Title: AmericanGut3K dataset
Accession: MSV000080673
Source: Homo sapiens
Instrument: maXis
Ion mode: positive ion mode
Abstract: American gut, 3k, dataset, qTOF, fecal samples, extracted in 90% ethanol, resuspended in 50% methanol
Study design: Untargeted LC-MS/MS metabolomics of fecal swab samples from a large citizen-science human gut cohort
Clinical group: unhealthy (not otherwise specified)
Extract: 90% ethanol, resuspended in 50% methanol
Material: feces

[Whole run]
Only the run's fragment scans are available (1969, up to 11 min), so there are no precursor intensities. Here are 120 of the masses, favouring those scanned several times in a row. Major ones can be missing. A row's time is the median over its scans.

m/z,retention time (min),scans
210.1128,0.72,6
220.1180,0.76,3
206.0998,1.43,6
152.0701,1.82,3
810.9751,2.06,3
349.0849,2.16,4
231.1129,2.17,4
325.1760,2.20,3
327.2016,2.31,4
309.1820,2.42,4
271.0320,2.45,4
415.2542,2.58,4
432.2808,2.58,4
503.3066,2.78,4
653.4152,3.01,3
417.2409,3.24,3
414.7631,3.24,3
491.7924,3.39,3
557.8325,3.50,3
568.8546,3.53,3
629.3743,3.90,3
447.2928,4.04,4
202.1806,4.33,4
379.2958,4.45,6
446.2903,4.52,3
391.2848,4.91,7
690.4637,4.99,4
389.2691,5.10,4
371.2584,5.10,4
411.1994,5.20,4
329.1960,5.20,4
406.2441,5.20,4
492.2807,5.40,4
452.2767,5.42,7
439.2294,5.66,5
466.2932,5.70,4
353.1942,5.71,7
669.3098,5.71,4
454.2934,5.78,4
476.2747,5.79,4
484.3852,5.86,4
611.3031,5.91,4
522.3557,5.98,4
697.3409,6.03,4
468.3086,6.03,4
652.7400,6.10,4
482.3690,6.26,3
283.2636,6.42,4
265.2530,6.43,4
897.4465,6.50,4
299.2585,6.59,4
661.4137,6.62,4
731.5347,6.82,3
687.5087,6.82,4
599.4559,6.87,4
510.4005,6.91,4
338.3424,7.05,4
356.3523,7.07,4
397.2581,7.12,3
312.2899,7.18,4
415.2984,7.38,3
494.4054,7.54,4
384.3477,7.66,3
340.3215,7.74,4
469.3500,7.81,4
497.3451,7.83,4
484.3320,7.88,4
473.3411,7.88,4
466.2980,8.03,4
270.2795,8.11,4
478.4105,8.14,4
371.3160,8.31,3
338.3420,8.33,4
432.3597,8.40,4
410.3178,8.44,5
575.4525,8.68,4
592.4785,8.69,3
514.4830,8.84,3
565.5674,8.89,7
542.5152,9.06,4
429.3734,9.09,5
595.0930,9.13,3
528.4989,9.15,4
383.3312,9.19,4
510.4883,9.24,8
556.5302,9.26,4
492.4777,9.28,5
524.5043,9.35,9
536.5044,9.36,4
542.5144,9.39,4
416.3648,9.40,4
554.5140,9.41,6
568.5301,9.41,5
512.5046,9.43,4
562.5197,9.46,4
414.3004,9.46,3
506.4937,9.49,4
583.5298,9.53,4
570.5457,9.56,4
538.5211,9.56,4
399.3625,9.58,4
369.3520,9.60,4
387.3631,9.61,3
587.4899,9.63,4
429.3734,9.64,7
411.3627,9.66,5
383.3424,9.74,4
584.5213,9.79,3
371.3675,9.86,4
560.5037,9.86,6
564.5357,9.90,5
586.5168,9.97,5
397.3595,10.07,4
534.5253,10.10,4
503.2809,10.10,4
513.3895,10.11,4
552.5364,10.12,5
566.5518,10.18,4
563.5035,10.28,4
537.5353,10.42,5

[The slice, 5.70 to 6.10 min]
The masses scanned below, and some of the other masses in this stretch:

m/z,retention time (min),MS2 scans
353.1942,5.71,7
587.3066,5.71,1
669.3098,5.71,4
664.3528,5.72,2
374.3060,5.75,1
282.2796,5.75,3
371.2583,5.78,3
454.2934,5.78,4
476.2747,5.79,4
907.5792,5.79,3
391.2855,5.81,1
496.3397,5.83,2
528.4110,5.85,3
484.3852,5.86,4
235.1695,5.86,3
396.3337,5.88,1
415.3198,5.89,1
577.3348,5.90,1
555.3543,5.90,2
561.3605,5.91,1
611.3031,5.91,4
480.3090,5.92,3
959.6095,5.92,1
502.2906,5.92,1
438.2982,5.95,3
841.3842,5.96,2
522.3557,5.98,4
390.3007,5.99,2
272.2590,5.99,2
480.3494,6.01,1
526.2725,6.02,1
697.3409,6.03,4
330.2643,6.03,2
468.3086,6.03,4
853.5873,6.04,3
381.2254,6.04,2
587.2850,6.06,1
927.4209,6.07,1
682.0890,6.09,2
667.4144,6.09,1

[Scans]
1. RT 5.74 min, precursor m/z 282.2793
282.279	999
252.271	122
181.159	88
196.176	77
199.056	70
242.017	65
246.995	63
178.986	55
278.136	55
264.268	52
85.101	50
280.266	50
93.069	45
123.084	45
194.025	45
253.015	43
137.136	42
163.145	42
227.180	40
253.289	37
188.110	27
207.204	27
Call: The ion is C18H36NO+. Possibly formed in the source.

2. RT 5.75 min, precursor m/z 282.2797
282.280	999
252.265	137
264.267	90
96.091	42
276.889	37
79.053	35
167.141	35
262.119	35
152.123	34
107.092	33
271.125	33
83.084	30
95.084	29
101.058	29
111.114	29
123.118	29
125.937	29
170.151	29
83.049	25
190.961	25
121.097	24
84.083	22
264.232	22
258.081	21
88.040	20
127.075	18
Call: The ion is C18H36NO+. Possibly formed in the source.

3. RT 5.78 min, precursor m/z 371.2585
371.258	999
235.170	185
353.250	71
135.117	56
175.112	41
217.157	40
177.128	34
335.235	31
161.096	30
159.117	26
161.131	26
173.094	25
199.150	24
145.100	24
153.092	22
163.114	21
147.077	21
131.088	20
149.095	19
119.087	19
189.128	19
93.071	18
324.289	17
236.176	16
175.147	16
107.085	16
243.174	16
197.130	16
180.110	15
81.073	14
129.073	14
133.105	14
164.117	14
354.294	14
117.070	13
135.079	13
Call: The ion is C24H35O3+. A better scan would help confirm this. Estimated probability 0.98.
Fragment ions: 371.258 precursor; 243.174 C17H23O+ loss of C7H12O2; 235.170 C15H23O2+ loss of C9H12O; 189.128 C13H17O+ loss of C11H18O2; 177.128 C12H17O+ loss of C12H18O2; 175.112 C12H15O+ loss of C12H20O2; 161.096 C11H13O+; 159.117 C12H15+; 135.117 C10H15+; 117.070 C9H9+; 107.085 C8H11+; 93.071 C7H9+

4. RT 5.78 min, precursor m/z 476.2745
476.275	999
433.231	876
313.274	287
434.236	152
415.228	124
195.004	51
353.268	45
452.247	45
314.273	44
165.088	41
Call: The ion is C21H44NNaO7P+. A better scan would help confirm this.

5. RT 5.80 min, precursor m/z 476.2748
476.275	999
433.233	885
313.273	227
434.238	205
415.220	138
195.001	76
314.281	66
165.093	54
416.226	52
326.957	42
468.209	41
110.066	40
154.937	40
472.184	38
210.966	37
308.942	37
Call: A weak lead: LPE 16:0, C21H44NO7P, [M+Na]+. A better scan would help confirm this. Estimated probability 0.69.
Fragment ions: 476.275 precursor; 433.233 C19H39NaO7P+ loss of C2H5N; 313.273 C19H37O3+ loss of C2H7NNaO4P

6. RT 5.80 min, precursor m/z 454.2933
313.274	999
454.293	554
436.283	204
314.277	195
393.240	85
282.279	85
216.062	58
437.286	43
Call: Appears at about the same time as scan 5, and the two masses fit one molecule, C21H44NO7P, as [M+Na]+ there and [M+H]+ here. Fragments are those of a lysophosphatidylethanolamine. Mass fits LPE 16:0, C21H44NO7P, as [M+H]+. Branching and the place of the chain on the backbone are not determined.
Fragment ions: 454.293 precursor; 436.283 C21H43NO6P+ loss of H2O; 393.240 C19H38O6P+ loss of C2H7NO; 313.274 C19H37O3+ loss of C2H8NO4P; 282.279 C18H36NO+ loss of C3H9O6P

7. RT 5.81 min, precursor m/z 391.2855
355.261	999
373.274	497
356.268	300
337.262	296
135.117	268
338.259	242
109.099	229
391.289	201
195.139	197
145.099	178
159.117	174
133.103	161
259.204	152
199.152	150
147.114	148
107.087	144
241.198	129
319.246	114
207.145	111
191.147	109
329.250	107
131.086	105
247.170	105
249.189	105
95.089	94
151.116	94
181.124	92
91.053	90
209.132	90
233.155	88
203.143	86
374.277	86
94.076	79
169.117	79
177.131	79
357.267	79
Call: The ion is C24H39O4+.

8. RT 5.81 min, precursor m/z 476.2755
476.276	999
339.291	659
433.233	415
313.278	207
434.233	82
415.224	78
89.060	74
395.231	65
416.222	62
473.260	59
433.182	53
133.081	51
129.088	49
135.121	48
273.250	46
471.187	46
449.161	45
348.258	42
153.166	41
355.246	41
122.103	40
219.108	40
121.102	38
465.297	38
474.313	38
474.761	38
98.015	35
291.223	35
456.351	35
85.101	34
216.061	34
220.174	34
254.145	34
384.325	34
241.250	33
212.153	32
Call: Elutes with scan 6, and together they fit one molecule, C21H44NO7P, as [M+H]+ there and [M+Na]+ here. The ion is then C21H44NNaO7P+.

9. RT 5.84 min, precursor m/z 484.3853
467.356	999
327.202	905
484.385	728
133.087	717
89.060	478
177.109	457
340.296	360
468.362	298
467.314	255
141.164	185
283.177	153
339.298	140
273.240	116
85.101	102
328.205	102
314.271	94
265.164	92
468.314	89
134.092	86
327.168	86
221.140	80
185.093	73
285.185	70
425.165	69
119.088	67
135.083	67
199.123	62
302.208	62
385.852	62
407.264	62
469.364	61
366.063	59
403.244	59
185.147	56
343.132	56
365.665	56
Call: Ion formula probably C24H54NO8+. A better scan would help confirm this.

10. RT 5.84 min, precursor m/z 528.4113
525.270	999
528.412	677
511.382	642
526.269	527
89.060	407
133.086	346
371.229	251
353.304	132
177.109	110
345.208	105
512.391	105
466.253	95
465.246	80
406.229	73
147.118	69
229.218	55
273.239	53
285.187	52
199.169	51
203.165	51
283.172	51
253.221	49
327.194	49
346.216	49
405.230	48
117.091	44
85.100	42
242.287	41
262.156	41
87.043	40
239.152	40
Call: Ion formula probably C26H58NO9+. A better scan would help confirm this.

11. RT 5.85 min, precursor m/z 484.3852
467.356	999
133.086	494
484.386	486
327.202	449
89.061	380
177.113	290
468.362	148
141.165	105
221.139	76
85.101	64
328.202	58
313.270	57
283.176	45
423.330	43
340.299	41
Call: The ion is C24H54NO8+.

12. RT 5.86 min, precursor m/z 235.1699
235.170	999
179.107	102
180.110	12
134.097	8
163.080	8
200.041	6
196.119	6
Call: [M+H]+ of C15H22O2; best candidate, uncertain: 3,5-Ditert-butyl-4-hydroxybenzaldehyde, CC(C)(C)c1cc(C=O)cc(C(C)(C)C)c1O. A better scan would help confirm this. Estimated probability 0.66.
Fragment ions: 235.170 precursor; 179.107 C11H15O2+ loss of C4H8
Structure candidates for C15H22O2 [M+H]+, most likely first: 3,5-Ditert-butyl-4-hydroxybenzaldehyde, CC(C)(C)c1cc(C=O)cc(C(C)(C)C)c1O (0.66); 3,5-Di-tert-butylsalicylaldehyde, CC(C)(C)c1cc(C=O)c(O)c(C(C)(C)C)c1 (0.17); other (0.17)

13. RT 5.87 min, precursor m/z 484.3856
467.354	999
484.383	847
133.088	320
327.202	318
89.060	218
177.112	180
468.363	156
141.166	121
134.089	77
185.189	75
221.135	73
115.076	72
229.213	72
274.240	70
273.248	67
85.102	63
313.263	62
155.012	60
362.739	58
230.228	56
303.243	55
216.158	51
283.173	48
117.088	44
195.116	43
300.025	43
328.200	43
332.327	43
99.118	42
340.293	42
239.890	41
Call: Ion formula probably C24H54NO8+. A better scan would help confirm this.

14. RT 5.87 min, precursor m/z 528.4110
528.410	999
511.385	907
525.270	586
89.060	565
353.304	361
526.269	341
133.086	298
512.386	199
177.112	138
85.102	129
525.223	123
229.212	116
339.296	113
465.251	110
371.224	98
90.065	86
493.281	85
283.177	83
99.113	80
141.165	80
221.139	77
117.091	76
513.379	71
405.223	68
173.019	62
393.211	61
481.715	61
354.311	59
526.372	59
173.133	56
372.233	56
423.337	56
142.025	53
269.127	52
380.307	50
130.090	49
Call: Ion C26H58NO9+, likely [M+NH4]+ of C26H54O9; structure open.

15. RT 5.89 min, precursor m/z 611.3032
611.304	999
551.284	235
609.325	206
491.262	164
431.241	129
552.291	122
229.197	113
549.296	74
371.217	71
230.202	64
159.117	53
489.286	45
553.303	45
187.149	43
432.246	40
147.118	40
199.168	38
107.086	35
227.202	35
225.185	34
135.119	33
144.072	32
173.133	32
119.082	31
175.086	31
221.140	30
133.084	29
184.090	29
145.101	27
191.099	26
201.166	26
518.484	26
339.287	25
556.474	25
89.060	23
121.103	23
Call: Ion formula probably C29H48NaO12+. A better scan would help confirm this. Estimated probability 0.79.
Fragment ions: 611.304 precursor; 553.303 C29H45O10+; 552.291 C27H45NaO10+•; 551.284 C27H44NaO10+ loss of C2H4O2; 491.262 C25H40NaO8+ loss of C4H8O4; 489.286 C28H41O7+; 431.241 C23H36NaO6+ loss of C6H12O6; 339.287 C19H40NaO3+; 225.185 C14H25O2+; 187.149 C14H19+; 173.133 C13H17+; 159.117 C12H15+; 147.118 C11H15+; 145.101 C11H13+; 107.086 C8H11+; 89.060 C4H9O2+

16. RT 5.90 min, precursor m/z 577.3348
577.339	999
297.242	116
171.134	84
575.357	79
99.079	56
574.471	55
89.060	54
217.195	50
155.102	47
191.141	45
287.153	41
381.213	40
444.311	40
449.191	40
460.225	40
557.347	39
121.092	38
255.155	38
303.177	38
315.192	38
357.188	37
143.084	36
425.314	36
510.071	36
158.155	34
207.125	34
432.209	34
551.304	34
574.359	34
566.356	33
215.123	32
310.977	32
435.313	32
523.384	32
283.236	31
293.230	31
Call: Small ions: 158.155 C9H20NO+, 89.060 C4H9O2+. Often a marker: 89.060 (polyethylene glycol unit); isomers are possible. Formula: undetermined. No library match.

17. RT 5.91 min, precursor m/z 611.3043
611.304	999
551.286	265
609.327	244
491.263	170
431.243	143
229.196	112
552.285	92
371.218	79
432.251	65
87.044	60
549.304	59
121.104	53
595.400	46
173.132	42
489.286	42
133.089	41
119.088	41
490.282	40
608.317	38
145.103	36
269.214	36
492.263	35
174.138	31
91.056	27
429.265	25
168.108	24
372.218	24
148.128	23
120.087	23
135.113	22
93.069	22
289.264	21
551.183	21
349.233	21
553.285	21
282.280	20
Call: Ion formula probably C29H48NaO12+. A better scan would help confirm this.

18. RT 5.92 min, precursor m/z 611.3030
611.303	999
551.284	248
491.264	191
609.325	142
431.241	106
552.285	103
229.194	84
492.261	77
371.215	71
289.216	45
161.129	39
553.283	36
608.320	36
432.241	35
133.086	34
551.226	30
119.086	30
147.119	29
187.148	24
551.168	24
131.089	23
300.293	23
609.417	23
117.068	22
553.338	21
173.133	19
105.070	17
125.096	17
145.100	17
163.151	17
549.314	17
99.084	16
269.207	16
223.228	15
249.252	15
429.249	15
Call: Ion formula probably C29H48NaO12+. A better scan would help confirm this. Estimated probability 0.81.
Fragment ions: 611.303 precursor; 551.284 C27H44NaO10+ loss of C2H4O2; 491.264 C27H39O8+; 431.241 C23H36NaO6+ loss of C6H12O6; 429.249 C22H37O8+ loss of C7H11NaO4; 289.216 C19H29O2+; 229.194 C17H25+; 187.148 C14H19+; 173.133 C13H17+; 133.086 C6H13O3+; 125.096 C8H13O+; 119.086 C9H11+; 105.070 C8H9+

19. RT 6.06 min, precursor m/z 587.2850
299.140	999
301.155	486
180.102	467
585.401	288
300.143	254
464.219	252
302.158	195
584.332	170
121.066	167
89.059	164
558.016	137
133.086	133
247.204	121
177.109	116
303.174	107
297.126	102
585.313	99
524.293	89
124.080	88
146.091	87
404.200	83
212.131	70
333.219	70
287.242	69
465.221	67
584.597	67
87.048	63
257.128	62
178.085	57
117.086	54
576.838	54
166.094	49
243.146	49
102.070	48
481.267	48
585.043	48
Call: Ion formula probably C33H39N4O6+. A better scan would help confirm this. Estimated probability 0.64.
Fragment ions: 464.219 C26H30N3O5+ loss of C7H9NO; 303.174 C20H21N3+•; 301.155 C17H21N2O3+; 299.140 C17H19N2O3+; 297.126 C20H15N3+•; 257.128 C15H17N2O2+; 247.204 C15H25N3+•; 243.146 C10H19N4O3+; 180.102 C10H14NO2+

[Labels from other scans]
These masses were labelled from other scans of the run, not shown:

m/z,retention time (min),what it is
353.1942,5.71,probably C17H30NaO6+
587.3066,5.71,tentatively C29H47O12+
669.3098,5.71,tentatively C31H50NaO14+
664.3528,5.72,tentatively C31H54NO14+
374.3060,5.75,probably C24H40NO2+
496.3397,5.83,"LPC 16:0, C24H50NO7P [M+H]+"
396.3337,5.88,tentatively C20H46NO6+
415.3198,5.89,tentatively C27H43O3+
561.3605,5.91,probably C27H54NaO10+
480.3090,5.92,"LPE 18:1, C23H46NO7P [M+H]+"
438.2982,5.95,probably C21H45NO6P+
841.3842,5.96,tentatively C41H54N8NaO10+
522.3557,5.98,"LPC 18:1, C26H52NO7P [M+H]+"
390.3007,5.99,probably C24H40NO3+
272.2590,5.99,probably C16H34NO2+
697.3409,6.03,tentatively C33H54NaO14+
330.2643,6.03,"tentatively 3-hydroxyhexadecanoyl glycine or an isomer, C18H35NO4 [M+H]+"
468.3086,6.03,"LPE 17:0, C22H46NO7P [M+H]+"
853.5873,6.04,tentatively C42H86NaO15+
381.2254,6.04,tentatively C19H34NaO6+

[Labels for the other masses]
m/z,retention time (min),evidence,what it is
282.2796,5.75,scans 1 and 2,probably C18H36NO+
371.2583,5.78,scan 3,probably C24H35O3+
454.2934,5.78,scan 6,"LPE 16:0, C21H44NO7P [M+H]+"
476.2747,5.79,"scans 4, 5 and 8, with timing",probably [M+Na]+ of the molecule that gives 454.2934 (LPE 16:0)
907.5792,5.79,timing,probably [2M+H]+ of the molecule that gives 454.2934 (LPE 16:0)
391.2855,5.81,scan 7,probably C24H39O4+
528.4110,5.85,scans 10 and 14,probably C26H54O9 [M+NH4]+
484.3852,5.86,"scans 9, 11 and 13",tentatively C24H54NO8+
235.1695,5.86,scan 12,"tentatively 3,5-Ditert-butyl-4-hydroxybenzaldehyde, C15H22O2 [M+H]+, usually a lab contaminant"
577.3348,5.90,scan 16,unknown
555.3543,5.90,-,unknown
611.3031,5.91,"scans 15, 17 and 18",tentatively C29H48NaO12+
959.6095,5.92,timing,probably [2M+H]+ of the molecule that gives 480.3090 (LPE 18:1)
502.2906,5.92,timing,probably [M+Na]+ of the molecule that gives 480.3090 (LPE 18:1)
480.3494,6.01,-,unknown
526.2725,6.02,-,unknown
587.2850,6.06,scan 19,tentatively C33H39N4O6+
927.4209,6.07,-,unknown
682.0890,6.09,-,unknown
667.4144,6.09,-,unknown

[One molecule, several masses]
- At 5.78 min, 3 masses probably come from one molecule, LPE 16:0 (C21H44NO7P): 454.2934 [M+H]+, 476.2747 [M+Na]+ and 907.5792 [2M+H]+.
- At 5.92 min, 3 masses probably come from one molecule, LPE 18:1 (C23H46NO7P): 480.3090 [M+H]+, 502.2906 [M+Na]+ and 959.6095 [2M+H]+.